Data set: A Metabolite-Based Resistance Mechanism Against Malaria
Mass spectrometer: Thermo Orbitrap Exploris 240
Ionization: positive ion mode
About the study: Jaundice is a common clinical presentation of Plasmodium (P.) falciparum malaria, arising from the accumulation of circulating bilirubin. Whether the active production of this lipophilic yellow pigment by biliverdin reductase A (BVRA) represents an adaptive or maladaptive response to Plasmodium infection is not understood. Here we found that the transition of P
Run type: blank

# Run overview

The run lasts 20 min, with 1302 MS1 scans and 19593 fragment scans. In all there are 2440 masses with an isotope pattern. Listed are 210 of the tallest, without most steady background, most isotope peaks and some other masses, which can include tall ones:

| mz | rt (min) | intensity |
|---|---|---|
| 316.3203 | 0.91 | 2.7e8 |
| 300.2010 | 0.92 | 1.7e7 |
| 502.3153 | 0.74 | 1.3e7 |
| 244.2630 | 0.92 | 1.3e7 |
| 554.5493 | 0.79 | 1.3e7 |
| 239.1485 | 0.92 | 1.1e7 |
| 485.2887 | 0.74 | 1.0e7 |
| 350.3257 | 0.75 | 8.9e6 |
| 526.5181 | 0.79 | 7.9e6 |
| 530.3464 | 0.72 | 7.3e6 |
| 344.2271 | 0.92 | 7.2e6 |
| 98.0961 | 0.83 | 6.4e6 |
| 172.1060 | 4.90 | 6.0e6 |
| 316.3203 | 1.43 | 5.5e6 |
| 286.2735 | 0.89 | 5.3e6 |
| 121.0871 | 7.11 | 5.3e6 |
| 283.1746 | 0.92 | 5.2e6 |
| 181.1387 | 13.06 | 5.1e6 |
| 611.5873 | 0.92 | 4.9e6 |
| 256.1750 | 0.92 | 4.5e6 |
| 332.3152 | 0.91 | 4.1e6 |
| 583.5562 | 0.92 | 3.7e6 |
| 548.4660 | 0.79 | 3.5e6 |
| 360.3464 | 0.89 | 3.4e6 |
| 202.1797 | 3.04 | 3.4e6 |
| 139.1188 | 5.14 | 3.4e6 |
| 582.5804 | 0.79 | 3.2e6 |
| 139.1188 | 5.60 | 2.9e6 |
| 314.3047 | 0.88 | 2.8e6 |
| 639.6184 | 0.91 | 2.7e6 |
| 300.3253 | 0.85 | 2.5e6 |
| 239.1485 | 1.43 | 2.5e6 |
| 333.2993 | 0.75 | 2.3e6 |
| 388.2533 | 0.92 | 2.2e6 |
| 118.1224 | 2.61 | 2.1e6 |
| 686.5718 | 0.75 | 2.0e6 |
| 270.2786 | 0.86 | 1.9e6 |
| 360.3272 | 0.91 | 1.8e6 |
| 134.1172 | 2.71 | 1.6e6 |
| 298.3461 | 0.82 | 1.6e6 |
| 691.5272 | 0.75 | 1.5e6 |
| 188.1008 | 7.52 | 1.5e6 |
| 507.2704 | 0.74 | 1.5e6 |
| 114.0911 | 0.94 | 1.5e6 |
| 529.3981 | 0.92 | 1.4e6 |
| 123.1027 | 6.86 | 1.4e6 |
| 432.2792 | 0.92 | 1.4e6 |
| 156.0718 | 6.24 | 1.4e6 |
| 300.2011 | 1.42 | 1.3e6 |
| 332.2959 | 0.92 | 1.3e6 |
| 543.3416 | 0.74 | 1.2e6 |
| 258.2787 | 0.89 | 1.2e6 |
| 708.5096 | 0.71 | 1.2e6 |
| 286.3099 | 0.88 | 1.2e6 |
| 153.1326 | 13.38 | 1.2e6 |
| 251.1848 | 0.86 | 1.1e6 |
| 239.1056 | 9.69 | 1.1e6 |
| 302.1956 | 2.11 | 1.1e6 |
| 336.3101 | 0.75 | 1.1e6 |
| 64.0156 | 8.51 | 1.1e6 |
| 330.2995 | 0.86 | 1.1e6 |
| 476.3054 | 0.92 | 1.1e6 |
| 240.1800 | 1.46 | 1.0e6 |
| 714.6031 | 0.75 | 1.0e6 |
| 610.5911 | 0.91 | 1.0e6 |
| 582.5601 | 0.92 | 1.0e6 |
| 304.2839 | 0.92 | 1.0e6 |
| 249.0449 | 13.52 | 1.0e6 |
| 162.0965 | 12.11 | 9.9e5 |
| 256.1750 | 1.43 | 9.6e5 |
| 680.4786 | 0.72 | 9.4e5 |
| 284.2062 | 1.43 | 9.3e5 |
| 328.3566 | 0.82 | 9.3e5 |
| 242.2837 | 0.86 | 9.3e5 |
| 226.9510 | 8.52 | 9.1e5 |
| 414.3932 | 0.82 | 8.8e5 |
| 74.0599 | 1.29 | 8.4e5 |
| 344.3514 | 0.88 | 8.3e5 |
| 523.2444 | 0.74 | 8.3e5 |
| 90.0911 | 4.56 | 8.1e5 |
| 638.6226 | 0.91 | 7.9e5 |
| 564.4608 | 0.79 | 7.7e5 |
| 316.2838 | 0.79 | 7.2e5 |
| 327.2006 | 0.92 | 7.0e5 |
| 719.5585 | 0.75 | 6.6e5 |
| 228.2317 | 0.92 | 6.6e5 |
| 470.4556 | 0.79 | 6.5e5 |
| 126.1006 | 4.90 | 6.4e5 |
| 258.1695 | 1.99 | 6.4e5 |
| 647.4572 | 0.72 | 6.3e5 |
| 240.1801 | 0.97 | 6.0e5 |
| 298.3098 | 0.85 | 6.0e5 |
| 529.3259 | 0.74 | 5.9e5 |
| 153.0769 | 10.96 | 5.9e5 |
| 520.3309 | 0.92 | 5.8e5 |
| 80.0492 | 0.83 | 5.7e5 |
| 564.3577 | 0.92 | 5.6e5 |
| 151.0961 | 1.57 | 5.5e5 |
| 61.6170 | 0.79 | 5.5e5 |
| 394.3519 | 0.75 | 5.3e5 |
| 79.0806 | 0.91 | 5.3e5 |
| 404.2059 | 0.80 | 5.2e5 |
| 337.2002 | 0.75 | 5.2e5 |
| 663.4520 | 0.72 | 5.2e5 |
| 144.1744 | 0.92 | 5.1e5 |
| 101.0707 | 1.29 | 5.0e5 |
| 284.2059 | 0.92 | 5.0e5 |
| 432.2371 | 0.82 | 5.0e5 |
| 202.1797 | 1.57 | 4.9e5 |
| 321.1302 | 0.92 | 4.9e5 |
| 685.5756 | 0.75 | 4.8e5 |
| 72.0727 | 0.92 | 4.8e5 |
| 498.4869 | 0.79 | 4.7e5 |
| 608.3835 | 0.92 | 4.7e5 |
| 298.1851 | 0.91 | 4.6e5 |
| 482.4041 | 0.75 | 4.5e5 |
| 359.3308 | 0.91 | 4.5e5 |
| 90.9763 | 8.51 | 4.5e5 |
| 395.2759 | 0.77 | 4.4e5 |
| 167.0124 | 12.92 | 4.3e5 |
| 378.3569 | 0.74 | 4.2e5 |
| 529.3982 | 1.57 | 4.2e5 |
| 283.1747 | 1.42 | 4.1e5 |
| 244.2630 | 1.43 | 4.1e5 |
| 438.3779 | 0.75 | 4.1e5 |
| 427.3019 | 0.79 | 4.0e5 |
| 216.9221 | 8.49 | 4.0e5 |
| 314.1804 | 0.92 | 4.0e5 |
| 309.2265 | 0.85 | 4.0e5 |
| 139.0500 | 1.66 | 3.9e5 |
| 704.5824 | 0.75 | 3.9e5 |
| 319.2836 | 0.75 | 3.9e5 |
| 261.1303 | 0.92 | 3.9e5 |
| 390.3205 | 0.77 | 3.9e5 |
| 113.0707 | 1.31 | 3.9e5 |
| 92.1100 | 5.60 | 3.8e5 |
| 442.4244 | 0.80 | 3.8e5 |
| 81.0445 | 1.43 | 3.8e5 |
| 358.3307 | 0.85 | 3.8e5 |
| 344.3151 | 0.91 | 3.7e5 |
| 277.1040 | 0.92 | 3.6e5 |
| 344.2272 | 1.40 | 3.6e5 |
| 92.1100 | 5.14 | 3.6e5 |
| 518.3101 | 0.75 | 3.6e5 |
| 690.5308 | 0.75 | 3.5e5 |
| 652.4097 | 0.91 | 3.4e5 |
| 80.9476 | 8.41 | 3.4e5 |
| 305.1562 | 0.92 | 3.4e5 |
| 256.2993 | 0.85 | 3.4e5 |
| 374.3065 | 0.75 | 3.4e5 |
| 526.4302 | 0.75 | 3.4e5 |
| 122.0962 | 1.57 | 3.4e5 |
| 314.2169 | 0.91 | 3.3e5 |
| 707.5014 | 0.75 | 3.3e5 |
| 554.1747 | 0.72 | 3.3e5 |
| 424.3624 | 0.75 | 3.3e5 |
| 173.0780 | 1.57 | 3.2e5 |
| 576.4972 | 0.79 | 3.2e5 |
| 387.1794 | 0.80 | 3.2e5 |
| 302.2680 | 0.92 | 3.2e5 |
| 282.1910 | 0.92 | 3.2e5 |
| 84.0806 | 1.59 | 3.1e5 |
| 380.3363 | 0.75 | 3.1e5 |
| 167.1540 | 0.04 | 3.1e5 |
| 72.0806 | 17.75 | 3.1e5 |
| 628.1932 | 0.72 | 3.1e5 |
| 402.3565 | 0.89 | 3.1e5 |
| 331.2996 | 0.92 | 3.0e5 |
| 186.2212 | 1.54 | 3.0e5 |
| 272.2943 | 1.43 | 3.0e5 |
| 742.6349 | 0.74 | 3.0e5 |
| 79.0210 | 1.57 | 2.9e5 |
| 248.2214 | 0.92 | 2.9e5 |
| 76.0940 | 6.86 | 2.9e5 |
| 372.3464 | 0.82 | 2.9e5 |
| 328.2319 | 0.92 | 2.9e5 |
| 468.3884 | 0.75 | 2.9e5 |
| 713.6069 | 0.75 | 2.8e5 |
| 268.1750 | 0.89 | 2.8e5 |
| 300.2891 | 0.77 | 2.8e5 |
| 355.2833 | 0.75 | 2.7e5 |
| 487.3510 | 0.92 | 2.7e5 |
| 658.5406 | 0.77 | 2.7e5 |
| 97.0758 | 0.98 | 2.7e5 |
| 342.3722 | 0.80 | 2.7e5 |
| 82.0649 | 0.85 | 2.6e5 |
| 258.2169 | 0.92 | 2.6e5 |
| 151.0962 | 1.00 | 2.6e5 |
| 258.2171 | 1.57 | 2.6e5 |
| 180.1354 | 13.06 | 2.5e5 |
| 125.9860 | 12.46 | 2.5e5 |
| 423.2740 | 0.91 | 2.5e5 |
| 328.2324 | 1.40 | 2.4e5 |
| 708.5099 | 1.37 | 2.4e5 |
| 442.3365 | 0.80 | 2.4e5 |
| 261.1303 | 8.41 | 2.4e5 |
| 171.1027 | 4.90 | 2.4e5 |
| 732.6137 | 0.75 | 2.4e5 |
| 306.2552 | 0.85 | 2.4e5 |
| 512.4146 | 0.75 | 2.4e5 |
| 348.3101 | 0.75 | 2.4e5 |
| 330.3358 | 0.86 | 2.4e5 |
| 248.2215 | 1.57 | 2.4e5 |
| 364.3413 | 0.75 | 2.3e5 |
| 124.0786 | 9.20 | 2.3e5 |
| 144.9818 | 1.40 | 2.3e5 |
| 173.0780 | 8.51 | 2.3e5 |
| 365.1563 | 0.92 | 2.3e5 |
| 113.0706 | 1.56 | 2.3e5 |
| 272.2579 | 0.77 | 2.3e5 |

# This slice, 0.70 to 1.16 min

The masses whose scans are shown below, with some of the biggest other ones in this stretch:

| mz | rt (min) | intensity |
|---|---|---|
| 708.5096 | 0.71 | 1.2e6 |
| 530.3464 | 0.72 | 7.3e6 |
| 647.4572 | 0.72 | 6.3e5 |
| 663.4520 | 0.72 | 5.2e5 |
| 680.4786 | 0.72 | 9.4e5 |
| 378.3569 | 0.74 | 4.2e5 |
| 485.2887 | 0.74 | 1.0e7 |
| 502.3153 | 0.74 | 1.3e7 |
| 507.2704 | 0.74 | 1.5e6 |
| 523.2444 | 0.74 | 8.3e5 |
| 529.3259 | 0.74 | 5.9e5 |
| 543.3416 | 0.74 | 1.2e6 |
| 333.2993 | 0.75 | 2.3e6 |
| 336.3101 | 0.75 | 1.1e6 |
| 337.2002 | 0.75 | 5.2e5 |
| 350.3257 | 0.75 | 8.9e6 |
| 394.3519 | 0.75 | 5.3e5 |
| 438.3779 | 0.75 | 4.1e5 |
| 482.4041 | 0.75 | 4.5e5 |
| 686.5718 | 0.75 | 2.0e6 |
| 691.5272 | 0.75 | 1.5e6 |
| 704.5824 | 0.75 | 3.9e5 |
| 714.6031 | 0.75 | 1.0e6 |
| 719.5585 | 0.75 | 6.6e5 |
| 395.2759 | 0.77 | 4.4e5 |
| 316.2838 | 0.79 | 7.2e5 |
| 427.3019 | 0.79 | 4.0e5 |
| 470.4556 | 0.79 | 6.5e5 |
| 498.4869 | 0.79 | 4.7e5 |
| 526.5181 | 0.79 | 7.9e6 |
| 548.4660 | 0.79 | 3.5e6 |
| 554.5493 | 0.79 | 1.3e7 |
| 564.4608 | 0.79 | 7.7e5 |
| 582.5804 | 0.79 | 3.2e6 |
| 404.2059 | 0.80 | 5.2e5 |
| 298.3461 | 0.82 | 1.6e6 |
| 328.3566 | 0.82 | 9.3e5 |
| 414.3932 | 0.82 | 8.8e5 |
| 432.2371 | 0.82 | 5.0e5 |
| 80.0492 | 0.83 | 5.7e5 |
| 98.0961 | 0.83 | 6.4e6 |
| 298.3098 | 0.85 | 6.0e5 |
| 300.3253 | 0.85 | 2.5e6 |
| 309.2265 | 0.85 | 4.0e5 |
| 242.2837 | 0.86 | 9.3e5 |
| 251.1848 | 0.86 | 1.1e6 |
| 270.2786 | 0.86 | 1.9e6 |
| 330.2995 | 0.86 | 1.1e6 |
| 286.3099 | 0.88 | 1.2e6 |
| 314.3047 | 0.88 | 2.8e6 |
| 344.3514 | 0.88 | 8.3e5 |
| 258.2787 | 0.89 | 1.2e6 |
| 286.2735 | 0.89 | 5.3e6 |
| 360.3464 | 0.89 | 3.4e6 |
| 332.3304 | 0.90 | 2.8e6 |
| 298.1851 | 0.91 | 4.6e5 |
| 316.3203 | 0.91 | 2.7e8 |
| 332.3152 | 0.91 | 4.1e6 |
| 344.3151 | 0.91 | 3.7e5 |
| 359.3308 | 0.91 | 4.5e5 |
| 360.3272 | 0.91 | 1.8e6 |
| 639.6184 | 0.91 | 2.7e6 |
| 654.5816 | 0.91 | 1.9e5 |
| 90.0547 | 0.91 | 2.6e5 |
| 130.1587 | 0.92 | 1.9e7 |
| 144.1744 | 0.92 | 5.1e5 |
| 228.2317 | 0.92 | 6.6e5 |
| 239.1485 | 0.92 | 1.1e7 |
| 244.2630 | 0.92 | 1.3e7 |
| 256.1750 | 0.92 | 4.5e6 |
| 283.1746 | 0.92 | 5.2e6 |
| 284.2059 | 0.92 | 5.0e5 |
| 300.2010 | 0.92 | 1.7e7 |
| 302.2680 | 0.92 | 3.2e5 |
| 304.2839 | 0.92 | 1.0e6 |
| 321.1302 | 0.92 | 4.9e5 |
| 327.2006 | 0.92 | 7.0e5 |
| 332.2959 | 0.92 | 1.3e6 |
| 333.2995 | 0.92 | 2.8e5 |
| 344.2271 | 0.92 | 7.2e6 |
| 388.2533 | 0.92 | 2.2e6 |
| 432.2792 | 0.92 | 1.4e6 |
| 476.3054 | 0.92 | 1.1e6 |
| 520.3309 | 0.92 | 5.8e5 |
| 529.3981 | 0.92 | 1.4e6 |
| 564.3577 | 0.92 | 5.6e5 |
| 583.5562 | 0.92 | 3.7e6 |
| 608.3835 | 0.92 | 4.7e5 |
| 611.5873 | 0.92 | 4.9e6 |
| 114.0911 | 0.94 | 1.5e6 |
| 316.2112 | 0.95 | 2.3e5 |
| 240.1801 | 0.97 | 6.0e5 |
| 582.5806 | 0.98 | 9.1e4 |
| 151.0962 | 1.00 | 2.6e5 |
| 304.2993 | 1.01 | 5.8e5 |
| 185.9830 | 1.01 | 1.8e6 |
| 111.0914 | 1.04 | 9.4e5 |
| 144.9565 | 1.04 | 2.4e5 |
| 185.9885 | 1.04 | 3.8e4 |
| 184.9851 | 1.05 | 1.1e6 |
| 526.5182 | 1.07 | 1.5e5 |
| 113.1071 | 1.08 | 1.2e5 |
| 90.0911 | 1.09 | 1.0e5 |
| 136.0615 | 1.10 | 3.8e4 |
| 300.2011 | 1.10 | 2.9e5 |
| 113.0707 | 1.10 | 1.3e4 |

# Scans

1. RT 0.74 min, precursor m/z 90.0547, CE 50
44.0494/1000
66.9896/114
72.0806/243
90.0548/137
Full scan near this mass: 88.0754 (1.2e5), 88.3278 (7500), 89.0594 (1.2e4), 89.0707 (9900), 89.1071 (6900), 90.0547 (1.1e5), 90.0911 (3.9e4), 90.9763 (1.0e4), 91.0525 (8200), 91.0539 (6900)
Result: C3H8NO2+; most likely C3H7NO2 as [M+H]+. No structure assigned.
Chance of each structure for C3H7NO2 [M+H]+:
9% Alanine, CC(N)C(=O)O
3% Sarcosine, CNCC(=O)O
88% something else
Peak assignments:
90.0548 = C3H8NO2+ precursor
44.0494 = C2H6N+

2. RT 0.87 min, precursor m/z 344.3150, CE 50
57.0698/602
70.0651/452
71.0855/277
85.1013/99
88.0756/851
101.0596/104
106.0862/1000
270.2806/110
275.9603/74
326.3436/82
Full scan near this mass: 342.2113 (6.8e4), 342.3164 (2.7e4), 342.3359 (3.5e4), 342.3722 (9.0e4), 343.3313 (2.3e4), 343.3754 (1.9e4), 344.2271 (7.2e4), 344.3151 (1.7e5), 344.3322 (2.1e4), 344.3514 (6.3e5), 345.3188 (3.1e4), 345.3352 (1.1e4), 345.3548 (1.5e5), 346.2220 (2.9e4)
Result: Tentatively N,N-bis(2-hydroxyethyl)hexadecanamide, CCCCCCCCCCCCCCCC(=O)N(CCO)CCO or a related isomer (C20H41NO3, [M+H]+). Class: Fatty Acyls. The spectrum may be mixed.
Peak assignments:
106.0862 = C4H12NO2+
101.0596 = C5H9O2+
88.0756 = C4H10NO+
85.1013 = C6H13+
71.0855 = C5H11+
70.0651 = C4H8N+
57.0698 = C4H9+

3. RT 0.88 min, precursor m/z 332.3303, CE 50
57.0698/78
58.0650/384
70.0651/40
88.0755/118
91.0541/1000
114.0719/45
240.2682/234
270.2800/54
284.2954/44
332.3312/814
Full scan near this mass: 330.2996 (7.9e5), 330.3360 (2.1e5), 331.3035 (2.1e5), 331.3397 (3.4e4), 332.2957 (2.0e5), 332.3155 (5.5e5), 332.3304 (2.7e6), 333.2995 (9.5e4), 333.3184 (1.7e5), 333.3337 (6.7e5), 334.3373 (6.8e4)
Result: The ion is C23H42N+. Class: Benzene and substituted derivatives.
Peak assignments:
332.3312 = C23H42N+ precursor
240.2682 = C16H34N+
91.0541 = C7H7+
70.0651 = C4H8N+
58.0650 = C3H8N+
57.0698 = C4H9+

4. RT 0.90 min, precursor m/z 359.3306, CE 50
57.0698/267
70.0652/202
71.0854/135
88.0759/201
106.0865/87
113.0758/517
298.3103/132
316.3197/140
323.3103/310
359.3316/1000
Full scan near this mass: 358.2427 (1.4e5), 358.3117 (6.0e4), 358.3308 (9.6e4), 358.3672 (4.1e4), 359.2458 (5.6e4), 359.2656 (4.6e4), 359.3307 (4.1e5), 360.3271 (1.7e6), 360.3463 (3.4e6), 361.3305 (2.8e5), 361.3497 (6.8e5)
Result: Precursor loses 2 H2O to 323.3103.

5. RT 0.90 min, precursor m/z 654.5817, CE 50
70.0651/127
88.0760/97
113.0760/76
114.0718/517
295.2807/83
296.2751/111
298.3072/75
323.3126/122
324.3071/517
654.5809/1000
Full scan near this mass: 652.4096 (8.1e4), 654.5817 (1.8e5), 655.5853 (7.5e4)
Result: Not annotated.

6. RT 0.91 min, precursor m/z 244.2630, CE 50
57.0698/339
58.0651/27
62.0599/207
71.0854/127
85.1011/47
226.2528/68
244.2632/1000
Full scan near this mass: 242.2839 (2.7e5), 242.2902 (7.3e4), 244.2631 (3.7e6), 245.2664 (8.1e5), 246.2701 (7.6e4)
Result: The ion is C15H34NO+.
Peak assignments:
244.2632 = C15H34NO+ precursor
226.2528 = C15H32N+
85.1011 = C6H13+
71.0854 = C5H11+
62.0599 = C2H8NO+
58.0651 = C3H8N+
57.0698 = C4H9+

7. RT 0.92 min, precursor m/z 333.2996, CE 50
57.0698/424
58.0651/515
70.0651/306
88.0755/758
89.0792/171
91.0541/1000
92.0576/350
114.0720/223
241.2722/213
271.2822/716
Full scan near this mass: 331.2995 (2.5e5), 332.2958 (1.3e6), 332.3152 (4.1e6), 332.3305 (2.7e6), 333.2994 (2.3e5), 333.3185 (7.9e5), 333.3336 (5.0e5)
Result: No annotation. The spectrum may be mixed.

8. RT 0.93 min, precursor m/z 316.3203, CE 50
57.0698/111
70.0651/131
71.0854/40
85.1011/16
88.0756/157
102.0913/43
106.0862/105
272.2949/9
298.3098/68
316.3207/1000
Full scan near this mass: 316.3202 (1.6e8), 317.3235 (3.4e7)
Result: The ion is C19H42NO2+.
Peak assignments:
316.3207 = C19H42NO2+ precursor
298.3098 = C19H40NO+
272.2949 = C17H38NO+
85.1011 = C6H13+
71.0854 = C5H11+
57.0698 = C4H9+

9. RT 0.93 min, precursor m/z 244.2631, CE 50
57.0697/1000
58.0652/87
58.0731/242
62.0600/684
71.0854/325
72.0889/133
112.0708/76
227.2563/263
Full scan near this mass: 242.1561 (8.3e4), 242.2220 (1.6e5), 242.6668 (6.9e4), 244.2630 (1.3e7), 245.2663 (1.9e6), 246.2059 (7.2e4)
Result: C15H34NO+; most likely C15H33NO as [M+H]+. No structure assigned.
Chance of each structure for C15H33NO [M+H]+:
31% 2-(tridecan-2-ylamino)ethanol, CCCCCCCCCCCC(C)NCCO
69% something else
Peak assignments:
71.0854 = C5H11+
62.0600 = C2H8NO+
58.0652 = C3H8N+
57.0697 = C4H9+

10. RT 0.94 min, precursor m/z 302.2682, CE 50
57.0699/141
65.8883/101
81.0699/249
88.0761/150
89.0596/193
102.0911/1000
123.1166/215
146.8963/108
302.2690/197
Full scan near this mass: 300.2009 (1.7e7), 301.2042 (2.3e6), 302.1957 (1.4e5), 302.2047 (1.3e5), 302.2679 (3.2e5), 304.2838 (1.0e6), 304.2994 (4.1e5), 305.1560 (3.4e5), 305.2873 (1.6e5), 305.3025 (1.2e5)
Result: Tentative composition C17H36NO3+.
Peak assignments:
302.2690 = C17H36NO3+ precursor
123.1166 = C9H15+
102.0911 = C5H12NO+
88.0761 = C4H10NO+
81.0699 = C6H9+
57.0699 = C4H9+

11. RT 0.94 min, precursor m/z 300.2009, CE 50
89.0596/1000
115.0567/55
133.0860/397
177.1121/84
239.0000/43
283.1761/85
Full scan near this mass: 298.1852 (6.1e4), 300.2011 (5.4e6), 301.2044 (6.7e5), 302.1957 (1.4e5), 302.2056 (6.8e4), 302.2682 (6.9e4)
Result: [M+NH4]+ of C12H26O7: Hexaethylene glycol, OCCOCCOCCOCCOCCOCCO. Class: Organooxygen compounds.
Chance of each structure for C12H26O7 [M+NH4]+:
93% Hexaethylene glycol, OCCOCCOCCOCCOCCOCCO
7% something else
Peak assignments:
133.0860 = C6H13O3+ from *CCOCCOCCO
89.0596 = C4H9O2+ from *CCOCCO

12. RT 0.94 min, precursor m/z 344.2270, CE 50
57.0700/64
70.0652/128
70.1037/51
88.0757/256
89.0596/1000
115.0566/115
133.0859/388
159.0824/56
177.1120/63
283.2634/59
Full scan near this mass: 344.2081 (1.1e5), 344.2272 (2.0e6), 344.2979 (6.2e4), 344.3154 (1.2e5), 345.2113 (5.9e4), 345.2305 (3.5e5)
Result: The ion is C14H34NO8+. Class: Organooxygen compounds.
Peak assignments:
177.1120 = C8H17O4+
133.0859 = C6H13O3+
89.0596 = C4H9O2+
57.0700 = C4H9+

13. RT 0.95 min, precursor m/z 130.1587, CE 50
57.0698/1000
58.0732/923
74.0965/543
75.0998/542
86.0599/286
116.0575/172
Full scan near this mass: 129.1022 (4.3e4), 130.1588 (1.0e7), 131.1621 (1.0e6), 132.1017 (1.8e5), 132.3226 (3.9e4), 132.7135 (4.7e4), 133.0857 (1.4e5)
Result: The ion is C8H20N+. Some main peaks are unassigned, so the spectrum may be mixed.

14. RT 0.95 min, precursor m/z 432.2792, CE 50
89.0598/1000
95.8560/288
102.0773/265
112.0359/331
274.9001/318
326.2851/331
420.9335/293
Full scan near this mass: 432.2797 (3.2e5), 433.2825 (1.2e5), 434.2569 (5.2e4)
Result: The ion is C18H42NO10+. This scan alone may not settle the call.

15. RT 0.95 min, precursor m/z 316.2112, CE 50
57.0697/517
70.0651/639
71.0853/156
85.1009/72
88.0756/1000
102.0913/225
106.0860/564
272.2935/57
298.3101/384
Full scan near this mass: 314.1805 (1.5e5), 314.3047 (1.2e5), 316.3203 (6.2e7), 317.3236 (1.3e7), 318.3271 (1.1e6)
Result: The ion is C16H30NO5+.
Peak assignments:
85.1009 = C6H13+
71.0853 = C5H11+
57.0697 = C4H9+

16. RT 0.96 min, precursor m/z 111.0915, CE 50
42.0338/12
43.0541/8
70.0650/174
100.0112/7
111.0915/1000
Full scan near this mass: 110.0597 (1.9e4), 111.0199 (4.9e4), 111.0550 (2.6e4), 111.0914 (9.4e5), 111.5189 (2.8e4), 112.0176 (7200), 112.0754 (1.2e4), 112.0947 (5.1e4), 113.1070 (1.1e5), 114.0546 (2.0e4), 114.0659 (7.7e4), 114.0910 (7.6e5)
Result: The ion is C6H11N2+.
Peak assignments:
111.0915 = C6H11N2+ precursor
70.0650 = C4H8N+
43.0541 = C3H7+
42.0338 = C2H4N+

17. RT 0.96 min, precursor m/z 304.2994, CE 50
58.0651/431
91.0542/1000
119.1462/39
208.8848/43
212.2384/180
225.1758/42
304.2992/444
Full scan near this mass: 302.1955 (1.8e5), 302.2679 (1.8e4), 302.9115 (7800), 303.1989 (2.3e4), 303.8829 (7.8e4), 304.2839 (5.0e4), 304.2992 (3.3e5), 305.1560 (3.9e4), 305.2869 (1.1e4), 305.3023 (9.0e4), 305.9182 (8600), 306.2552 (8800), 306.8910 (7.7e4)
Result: Benzododecinium, CCCCCCCCCCCC[N+](C)(C)Cc1ccccc1 or a close isomer (C21H38N, [M]+). Class: Benzene and substituted derivatives.
Peak assignments:
304.2992 = C21H38N+ precursor
91.0542 = C7H7+
58.0651 = C3H8N+

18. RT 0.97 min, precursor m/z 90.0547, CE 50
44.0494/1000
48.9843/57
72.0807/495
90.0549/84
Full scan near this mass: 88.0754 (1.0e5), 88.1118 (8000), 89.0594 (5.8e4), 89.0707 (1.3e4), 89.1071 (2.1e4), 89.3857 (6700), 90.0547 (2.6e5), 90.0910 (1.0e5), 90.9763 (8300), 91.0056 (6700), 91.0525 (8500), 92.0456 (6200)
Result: The ion is C3H8NO2+.
Chance of each structure for C3H7NO2 [M+H]+:
9% beta-Alanine, NCCC(=O)O
4% Alanine, CC(N)C(=O)O
4% Sarcosine, CNCC(=O)O
83% something else
Peak assignments:
90.0549 = C3H8NO2+ precursor
44.0494 = C2H6N+

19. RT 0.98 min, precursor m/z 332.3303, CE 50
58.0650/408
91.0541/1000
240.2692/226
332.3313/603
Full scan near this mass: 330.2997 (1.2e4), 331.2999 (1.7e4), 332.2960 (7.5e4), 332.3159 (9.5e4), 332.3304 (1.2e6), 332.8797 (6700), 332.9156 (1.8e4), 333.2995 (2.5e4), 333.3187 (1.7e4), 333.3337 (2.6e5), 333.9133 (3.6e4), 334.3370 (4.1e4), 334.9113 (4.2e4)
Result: Benzyl-dimethyl-tetradecylammonium, CCCCCCCCCCCCCC[N+](C)(C)Cc1ccccc1 or a close isomer (C23H42N, [M]+). Class: Benzene and substituted derivatives.
Peak assignments:
332.3313 = C23H42N+ precursor
240.2692 = C16H34N+
91.0541 = C7H7+
58.0650 = C3H8N+

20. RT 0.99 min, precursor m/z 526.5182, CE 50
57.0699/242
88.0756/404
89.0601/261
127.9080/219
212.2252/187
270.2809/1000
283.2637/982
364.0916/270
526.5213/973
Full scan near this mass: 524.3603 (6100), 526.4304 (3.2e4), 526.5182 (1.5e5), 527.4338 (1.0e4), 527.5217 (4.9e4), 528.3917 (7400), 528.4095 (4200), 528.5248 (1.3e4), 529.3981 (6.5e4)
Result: Tentative composition C33H68NO3+.
Peak assignments:
526.5213 = C33H68NO3+ precursor
283.2637 = C18H35O2+
88.0756 = C4H10NO+
57.0699 = C4H9+

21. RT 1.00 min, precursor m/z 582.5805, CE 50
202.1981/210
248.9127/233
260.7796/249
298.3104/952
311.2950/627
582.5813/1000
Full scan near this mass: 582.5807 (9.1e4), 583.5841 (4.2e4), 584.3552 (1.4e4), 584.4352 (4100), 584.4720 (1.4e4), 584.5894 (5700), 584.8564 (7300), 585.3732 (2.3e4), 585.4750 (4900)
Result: Tentative composition C37H76NO3+.
Peak assignments:
582.5813 = C37H76NO3+ precursor
311.2950 = C20H39O2+
298.3104 = C19H40NO+

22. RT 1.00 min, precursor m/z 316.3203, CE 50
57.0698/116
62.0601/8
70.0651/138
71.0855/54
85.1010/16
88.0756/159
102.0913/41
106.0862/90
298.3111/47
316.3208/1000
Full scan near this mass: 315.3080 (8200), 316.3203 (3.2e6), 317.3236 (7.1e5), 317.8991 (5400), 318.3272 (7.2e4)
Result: The ion is C19H42NO2+.
Peak assignments:
316.3208 = C19H42NO2+ precursor
298.3111 = C19H40NO+
85.1010 = C6H13+
71.0855 = C5H11+
57.0698 = C4H9+

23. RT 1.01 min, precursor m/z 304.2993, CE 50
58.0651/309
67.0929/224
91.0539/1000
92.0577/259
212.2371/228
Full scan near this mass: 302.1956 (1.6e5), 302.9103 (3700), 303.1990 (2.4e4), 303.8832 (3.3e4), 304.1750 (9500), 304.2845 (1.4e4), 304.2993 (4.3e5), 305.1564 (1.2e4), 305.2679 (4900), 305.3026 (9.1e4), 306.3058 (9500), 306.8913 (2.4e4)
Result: The ion is C21H38N+. Class: Benzene and substituted derivatives.
Peak assignments:
212.2371 = C14H30N+
91.0539 = C7H7+
58.0651 = C3H8N+

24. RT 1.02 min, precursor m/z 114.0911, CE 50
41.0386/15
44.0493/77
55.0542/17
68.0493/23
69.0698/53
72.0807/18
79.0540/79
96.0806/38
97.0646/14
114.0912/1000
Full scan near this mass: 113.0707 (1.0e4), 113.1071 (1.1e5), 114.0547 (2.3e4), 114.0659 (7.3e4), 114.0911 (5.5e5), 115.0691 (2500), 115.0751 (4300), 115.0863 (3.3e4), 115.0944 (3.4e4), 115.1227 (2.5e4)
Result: Likely Caprolactam, OC1=NCCCCC1 (C6H11NO, [M+H]+). Class: Lactams.
Chance of each structure for C6H11NO [M+H]+:
77% Caprolactam, OC1=NCCCCC1
9% Cyclohexanone oxime, ON=C1CCCCC1
14% something else
Peak assignments:
114.0912 = C6H12NO+ precursor
97.0646 = C6H9O+
96.0806 = C6H10N+
79.0540 = C6H7+
72.0807 = C4H10N+
69.0698 = C5H9+
68.0493 = C4H6N+
55.0542 = C4H7+
44.0493 = C2H6N+
41.0386 = C3H5+

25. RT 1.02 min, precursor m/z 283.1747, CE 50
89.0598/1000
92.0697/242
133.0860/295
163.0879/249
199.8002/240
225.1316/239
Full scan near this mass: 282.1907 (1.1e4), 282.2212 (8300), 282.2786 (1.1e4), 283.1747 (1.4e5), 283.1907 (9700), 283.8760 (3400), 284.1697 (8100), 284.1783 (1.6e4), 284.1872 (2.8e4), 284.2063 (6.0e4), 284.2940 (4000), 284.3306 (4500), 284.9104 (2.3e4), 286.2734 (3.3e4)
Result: Appears at about the same time as scan 11, and together they fit one molecule, C12H26O7, as [M+NH4]+ there and [M+H]+ here. Tentatively Hexaethylene glycol, OCCOCCOCCOCCOCCOCCO (C12H26O7, [M+H]+). Class: Organooxygen compounds.
Chance of each structure for C12H26O7 [M+H]+:
62% Hexaethylene glycol, OCCOCCOCCOCCOCCOCCO
38% something else
Peak assignments:
133.0860 = C6H13O3+
89.0598 = C4H9O2+

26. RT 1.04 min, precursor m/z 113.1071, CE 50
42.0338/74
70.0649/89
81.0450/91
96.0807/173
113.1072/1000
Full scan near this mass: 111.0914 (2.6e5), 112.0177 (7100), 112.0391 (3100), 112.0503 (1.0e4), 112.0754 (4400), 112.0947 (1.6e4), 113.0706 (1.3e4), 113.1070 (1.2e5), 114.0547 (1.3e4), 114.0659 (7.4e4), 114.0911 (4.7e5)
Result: C6H13N2+; most likely C6H12N2 as [M+H]+. No structure assigned.
Peak assignments:
113.1072 = C6H13N2+ precursor
96.0807 = C6H10N+
70.0649 = C4H8N+
42.0338 = C2H4N+

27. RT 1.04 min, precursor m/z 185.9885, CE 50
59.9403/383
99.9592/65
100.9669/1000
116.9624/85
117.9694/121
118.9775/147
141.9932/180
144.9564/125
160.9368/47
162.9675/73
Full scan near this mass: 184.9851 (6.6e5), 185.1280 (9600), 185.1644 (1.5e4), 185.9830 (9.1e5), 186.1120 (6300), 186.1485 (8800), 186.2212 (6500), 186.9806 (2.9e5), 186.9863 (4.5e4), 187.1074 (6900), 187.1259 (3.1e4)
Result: Likely inorganic or metal-containing ion. The spectrum may be mixed.

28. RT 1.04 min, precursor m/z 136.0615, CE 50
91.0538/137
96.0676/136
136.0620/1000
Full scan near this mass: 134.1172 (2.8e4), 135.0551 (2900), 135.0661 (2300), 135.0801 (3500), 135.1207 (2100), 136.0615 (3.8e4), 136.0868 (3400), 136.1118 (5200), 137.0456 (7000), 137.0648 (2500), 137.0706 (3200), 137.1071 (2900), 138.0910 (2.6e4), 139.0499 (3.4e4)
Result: The ion is C5H6N5+. This scan alone may not settle the call.

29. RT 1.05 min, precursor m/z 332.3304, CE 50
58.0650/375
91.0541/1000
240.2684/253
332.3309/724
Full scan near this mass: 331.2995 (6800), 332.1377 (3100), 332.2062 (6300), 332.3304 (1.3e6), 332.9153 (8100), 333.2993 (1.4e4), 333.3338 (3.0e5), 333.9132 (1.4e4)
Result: The ion is C23H42N+. Class: Benzene and substituted derivatives.
Peak assignments:
332.3309 = C23H42N+ precursor
240.2684 = C16H34N+
91.0541 = C7H7+
58.0650 = C3H8N+

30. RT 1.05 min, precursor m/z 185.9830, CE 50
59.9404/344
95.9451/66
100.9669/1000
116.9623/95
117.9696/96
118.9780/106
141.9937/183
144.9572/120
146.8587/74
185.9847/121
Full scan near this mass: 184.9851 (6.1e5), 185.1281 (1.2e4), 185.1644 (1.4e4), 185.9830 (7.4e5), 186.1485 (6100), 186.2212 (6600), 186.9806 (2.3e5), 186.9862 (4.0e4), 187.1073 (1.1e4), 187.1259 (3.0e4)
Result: Likely inorganic or metal-containing ion.

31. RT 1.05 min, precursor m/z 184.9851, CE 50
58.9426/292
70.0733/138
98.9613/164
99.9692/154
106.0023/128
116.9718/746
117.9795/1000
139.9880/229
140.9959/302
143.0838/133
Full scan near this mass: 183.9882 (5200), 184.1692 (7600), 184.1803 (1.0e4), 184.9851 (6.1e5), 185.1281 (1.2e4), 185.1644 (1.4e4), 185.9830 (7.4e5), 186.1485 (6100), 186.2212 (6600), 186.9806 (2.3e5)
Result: Likely inorganic or metal-containing ion.

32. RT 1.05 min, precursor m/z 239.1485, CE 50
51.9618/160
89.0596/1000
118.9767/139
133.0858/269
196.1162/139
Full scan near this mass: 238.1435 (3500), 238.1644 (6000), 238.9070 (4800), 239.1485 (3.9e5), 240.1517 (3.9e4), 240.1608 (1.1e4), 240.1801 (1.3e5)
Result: [M+H]+ of C10H22O6; probably pentaethylene glycol, OCCOCCOCCOCCOCCO or a near isomer.
Chance of each structure for C10H22O6 [M+H]+:
38% pentaethylene glycol, OCCOCCOCCOCCOCCO
62% something else
Peak assignments:
133.0858 = C6H13O3+
89.0596 = C4H9O2+

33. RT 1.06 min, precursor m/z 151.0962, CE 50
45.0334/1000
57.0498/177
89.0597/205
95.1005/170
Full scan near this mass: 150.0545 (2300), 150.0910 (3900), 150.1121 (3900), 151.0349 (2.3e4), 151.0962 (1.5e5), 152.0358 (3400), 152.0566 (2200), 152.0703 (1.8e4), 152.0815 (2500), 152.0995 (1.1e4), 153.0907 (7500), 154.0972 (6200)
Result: C6H15O4+; most likely C6H14O4 as [M+H]+. No structure assigned.
Chance of each structure for C6H14O4 [M+H]+:
30% Triethylene glycol, OCCOCCOCCO
70% something else
Peak assignments:
89.0597 = C4H9O2+
45.0334 = C2H5O+

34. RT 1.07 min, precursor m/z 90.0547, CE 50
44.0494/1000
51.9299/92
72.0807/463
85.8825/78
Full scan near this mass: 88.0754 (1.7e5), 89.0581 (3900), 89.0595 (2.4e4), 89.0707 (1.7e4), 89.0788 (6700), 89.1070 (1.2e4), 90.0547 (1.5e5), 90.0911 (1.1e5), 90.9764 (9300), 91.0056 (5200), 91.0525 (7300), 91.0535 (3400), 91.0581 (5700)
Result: C3H8NO2+; most likely C3H7NO2 as [M+H]+. No structure assigned.
Chance of each structure for C3H7NO2 [M+H]+:
26% Sarcosine, CNCC(=O)O
74% something else
Peak assignments:
44.0494 = C2H6N+

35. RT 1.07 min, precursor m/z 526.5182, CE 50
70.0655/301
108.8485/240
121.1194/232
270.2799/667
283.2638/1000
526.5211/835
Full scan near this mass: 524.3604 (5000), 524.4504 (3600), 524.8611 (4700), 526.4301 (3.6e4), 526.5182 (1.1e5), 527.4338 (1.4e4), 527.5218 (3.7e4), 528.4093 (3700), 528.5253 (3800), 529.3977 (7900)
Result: The ion is C33H68NO3+.
Peak assignments:
526.5211 = C33H68NO3+ precursor
283.2638 = C18H35O2+
270.2799 = C17H36NO+
70.0655 = C4H8N+

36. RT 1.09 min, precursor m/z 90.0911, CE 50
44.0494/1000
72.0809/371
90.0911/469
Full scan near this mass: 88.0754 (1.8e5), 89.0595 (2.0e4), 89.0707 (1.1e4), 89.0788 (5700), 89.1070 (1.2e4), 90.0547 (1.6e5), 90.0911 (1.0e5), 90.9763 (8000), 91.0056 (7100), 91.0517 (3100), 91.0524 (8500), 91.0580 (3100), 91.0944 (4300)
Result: C4H12NO+; most likely C4H11NO as [M+H]+. No structure assigned. Class: Organonitrogen compounds.
Chance of each structure for C4H11NO [M+H]+:
38% Dimethylethanolamine, CN(C)CCO
12% 2-(ethylamino)ethanol, CCNCCO
4% 3-(methylamino)propan-1-ol, CNCCCO
46% something else
Peak assignments:
90.0911 = C4H12NO+ precursor
72.0809 = C4H10N+
44.0494 = C2H6N+

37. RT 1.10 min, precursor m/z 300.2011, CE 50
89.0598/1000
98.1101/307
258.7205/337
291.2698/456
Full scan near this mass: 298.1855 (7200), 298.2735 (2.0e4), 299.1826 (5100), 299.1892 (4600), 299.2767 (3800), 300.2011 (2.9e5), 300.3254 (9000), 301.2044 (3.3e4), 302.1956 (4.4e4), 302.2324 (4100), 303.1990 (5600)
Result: Tentative composition C12H30NO7+. This scan alone may not settle the call.

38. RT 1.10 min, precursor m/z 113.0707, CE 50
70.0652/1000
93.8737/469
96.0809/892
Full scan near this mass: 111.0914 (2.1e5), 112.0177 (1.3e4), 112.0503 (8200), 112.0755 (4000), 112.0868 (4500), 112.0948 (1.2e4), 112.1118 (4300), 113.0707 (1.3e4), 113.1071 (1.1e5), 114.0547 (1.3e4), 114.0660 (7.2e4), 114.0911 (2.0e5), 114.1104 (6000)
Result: The ion is C5H9N2O+. The spectrum may be mixed.

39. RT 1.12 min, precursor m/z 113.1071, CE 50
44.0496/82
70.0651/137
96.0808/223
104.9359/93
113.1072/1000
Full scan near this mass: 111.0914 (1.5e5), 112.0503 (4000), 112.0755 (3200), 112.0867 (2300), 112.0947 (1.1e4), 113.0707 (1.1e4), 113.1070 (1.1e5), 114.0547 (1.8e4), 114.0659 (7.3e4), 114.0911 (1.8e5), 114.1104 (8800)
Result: C6H13N2+; most likely C6H12N2 as [M+H]+. No structure assigned.
Peak assignments:
113.1072 = C6H13N2+ precursor
96.0808 = C6H10N+
70.0651 = C4H8N+
44.0496 = C2H6N+

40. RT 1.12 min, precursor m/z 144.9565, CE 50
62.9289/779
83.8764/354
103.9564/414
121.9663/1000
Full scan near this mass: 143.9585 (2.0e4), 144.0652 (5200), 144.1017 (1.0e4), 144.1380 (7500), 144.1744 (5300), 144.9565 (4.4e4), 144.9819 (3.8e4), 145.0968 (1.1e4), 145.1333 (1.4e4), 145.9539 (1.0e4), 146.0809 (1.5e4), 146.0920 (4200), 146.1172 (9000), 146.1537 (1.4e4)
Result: Likely inorganic or metal-containing ion. The spectrum may be mixed.

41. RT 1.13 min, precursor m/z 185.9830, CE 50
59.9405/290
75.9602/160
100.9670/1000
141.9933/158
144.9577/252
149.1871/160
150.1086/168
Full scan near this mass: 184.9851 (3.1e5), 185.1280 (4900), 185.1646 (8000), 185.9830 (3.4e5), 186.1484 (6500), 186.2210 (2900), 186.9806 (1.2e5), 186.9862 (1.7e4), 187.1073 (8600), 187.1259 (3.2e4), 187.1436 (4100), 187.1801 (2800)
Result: Likely inorganic or metal-containing ion.

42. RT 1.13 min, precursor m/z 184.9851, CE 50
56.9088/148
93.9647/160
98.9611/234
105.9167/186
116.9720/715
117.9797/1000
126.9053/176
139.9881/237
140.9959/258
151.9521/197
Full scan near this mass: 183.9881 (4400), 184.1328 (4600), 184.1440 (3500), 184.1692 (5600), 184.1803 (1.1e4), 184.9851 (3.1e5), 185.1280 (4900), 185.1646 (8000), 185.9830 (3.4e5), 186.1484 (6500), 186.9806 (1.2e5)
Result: Likely inorganic or metal-containing ion.

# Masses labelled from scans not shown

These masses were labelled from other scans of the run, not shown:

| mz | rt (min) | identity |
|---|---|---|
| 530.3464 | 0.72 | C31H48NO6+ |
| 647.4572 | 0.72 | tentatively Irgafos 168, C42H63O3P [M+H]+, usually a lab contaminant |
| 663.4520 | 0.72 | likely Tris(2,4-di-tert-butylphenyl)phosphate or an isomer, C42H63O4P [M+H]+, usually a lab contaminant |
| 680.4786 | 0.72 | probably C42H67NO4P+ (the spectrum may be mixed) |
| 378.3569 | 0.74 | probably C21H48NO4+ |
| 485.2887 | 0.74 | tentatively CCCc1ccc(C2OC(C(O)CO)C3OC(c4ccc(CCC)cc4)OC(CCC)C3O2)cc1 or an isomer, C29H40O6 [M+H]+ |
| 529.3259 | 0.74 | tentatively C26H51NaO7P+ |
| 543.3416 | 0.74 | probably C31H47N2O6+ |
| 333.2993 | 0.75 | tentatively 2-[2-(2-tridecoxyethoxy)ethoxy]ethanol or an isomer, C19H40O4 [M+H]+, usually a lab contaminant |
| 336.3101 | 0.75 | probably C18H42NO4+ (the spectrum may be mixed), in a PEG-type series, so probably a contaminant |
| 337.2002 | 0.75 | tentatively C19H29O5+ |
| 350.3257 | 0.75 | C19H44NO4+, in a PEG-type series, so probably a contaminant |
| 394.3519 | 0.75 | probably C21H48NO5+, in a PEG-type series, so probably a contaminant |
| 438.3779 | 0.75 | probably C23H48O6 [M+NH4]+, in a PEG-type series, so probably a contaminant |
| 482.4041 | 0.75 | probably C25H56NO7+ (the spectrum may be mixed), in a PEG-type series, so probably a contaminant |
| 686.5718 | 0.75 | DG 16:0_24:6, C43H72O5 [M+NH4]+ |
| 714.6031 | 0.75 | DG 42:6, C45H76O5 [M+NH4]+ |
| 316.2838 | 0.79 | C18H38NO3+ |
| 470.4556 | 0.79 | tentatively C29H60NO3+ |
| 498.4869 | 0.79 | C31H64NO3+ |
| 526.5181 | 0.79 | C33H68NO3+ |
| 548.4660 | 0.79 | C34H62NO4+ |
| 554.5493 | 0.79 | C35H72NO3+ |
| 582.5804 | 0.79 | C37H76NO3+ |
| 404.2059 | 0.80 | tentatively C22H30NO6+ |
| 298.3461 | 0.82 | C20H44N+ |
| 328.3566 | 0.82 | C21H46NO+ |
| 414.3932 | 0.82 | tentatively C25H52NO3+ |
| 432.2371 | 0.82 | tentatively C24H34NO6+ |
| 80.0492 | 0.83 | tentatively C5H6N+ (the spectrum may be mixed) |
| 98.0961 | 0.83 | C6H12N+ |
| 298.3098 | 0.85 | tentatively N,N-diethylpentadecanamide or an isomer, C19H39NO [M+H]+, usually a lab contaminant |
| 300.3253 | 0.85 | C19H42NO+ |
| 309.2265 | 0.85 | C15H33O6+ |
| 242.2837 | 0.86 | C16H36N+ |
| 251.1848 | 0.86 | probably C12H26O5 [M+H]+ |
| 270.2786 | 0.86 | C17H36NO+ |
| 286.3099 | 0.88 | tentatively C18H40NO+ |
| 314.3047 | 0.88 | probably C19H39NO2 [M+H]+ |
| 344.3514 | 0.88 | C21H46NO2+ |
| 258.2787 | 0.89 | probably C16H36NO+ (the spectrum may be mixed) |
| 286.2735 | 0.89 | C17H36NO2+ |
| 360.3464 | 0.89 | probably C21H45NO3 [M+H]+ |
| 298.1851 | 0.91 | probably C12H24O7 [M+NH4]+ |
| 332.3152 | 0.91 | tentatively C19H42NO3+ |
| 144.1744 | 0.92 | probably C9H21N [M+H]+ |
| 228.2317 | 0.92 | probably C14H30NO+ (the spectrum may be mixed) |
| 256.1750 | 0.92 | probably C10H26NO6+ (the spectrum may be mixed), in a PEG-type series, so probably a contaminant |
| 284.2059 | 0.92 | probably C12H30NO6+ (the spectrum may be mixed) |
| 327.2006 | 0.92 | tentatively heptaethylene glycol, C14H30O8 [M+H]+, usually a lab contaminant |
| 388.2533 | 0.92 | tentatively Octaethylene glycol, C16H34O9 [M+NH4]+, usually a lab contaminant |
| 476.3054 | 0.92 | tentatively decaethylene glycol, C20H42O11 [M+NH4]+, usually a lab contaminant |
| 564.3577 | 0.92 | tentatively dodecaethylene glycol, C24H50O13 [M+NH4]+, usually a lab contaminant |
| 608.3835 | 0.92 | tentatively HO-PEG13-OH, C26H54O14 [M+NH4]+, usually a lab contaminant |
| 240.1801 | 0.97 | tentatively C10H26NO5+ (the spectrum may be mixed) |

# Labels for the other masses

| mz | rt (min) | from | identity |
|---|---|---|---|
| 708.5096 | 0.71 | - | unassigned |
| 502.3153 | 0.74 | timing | probably [M+NH4]+ of the molecule that gives 485.2887 (C29H40O6) |
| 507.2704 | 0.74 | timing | probably [M+Na]+ of the molecule that gives 485.2887 (C29H40O6) |
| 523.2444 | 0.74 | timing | probably [M+K]+ of the molecule that gives 485.2887 (C29H40O6) |
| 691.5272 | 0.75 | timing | probably [M+Na]+ of the molecule that gives 686.5718 (DG 16:0_24:6) |
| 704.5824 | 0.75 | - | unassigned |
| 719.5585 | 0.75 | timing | probably [M+Na]+ of the molecule that gives 714.6031 (DG 42:6) |
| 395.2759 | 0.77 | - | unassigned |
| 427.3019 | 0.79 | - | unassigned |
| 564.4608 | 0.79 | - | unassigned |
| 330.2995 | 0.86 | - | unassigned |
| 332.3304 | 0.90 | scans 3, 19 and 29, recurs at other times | Benzyl-dimethyl-tetradecylammonium or an isomer, C23H42N [M]+, usually a lab contaminant (perhaps background, or a peak's tail) |
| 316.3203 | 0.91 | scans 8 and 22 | C19H42NO2+ |
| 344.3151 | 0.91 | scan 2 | tentatively N,N-bis(2-hydroxyethyl)hexadecanamide or an isomer, C20H41NO3 [M+H]+ (the spectrum may be mixed), usually a lab contaminant |
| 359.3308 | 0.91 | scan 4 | unassigned |
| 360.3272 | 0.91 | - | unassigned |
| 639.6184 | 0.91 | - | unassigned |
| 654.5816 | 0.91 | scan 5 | unassigned |
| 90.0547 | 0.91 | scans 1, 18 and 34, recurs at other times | probably C3H7NO2 [M+H]+ (perhaps background, or a peak's tail) |
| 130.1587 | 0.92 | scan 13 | probably C8H20N+ (the spectrum may be mixed) |
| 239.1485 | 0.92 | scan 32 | likely pentaethylene glycol or an isomer, C10H22O6 [M+H]+, usually a lab contaminant |
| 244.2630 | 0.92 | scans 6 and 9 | probably C15H33NO [M+H]+ |
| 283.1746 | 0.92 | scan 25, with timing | probably [M+H]+ of the molecule that gives 300.2010 (Hexaethylene glycol), usually a lab contaminant |
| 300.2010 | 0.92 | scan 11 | Hexaethylene glycol, C12H26O7 [M+NH4]+, usually a lab contaminant |
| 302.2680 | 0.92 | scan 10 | tentatively C17H36NO3+ |
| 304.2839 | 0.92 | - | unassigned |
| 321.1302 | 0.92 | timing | probably [M+K]+ of the molecule that gives 300.2010 (Hexaethylene glycol), usually a lab contaminant |
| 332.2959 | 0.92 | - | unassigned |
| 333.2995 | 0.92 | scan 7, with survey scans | probably an isotope peak of 331.2996 |
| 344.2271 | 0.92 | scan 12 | C14H34NO8+, in a PEG-type series, so probably a contaminant |
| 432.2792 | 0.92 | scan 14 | probably C18H42NO10+, in a PEG-type series, so probably a contaminant |
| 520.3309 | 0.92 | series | likely a PEG-type polymer or detergent, in a series 44.026 Da apart in neutral mass |
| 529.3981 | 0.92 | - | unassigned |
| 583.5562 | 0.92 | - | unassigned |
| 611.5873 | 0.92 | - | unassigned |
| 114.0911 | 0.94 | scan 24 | likely Caprolactam, C6H11NO [M+H]+, usually a lab contaminant |
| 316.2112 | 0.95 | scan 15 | C16H30NO5+ |
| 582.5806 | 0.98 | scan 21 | tentatively C37H76NO3+ |
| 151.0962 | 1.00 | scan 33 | probably C6H14O4 [M+H]+ |
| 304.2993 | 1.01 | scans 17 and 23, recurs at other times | Benzododecinium or an isomer, C21H38N [M]+, usually a lab contaminant (perhaps background, or a peak's tail) |
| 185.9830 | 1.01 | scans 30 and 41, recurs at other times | probably an inorganic or metal-containing ion (perhaps background, or a peak's tail) |
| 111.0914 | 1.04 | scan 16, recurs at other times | C6H11N2+ (perhaps background, or a peak's tail) |
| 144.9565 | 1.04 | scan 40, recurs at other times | probably an inorganic or metal-containing ion (perhaps background, or a peak's tail) |
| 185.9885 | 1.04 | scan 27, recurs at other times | probably an inorganic or metal-containing ion (perhaps background, or a peak's tail) |
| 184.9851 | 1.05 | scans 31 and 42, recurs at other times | probably an inorganic or metal-containing ion (perhaps background, or a peak's tail) |
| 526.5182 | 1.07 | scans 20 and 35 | tentatively C33H68NO3+ |
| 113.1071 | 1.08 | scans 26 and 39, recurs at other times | probably C6H12N2 [M+H]+ (perhaps background, or a peak's tail) |
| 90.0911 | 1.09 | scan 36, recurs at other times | probably C4H11NO [M+H]+ (perhaps background, or a peak's tail) |
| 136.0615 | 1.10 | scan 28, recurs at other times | probably C5H6N5+ (perhaps background, or a peak's tail) |
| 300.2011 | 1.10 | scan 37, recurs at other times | tentatively C12H30NO7+ (perhaps background, or a peak's tail) |
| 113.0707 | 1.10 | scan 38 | probably C5H9N2O+ (the spectrum may be mixed) |

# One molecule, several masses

- At 0.74 min, 4 masses probably come from one molecule, tentatively CCCc1ccc(C2OC(C(O)CO)C3OC(c4ccc(CCC)cc4)OC(CCC)C3O2)cc1 or an isomer (C29H40O6): 485.2887 [M+H]+, 507.2704 [M+Na]+, 502.3153 [M+NH4]+ and 523.2444 [M+K]+.
- At 0.75 min, 2 masses probably come from one molecule, DG 16:0_24:6 (C43H72O5): 686.5718 [M+NH4]+ and 691.5272 [M+Na]+.
- At 0.75 min, 2 masses probably come from one molecule, DG 42:6 (C45H76O5): 714.6031 [M+NH4]+ and 719.5585 [M+Na]+.
- At 0.92 min, 3 masses probably come from one molecule, Hexaethylene glycol (C12H26O7), usually a lab contaminant: 300.2010 [M+NH4]+, 283.1746 [M+H]+ and 321.1302 [M+K]+.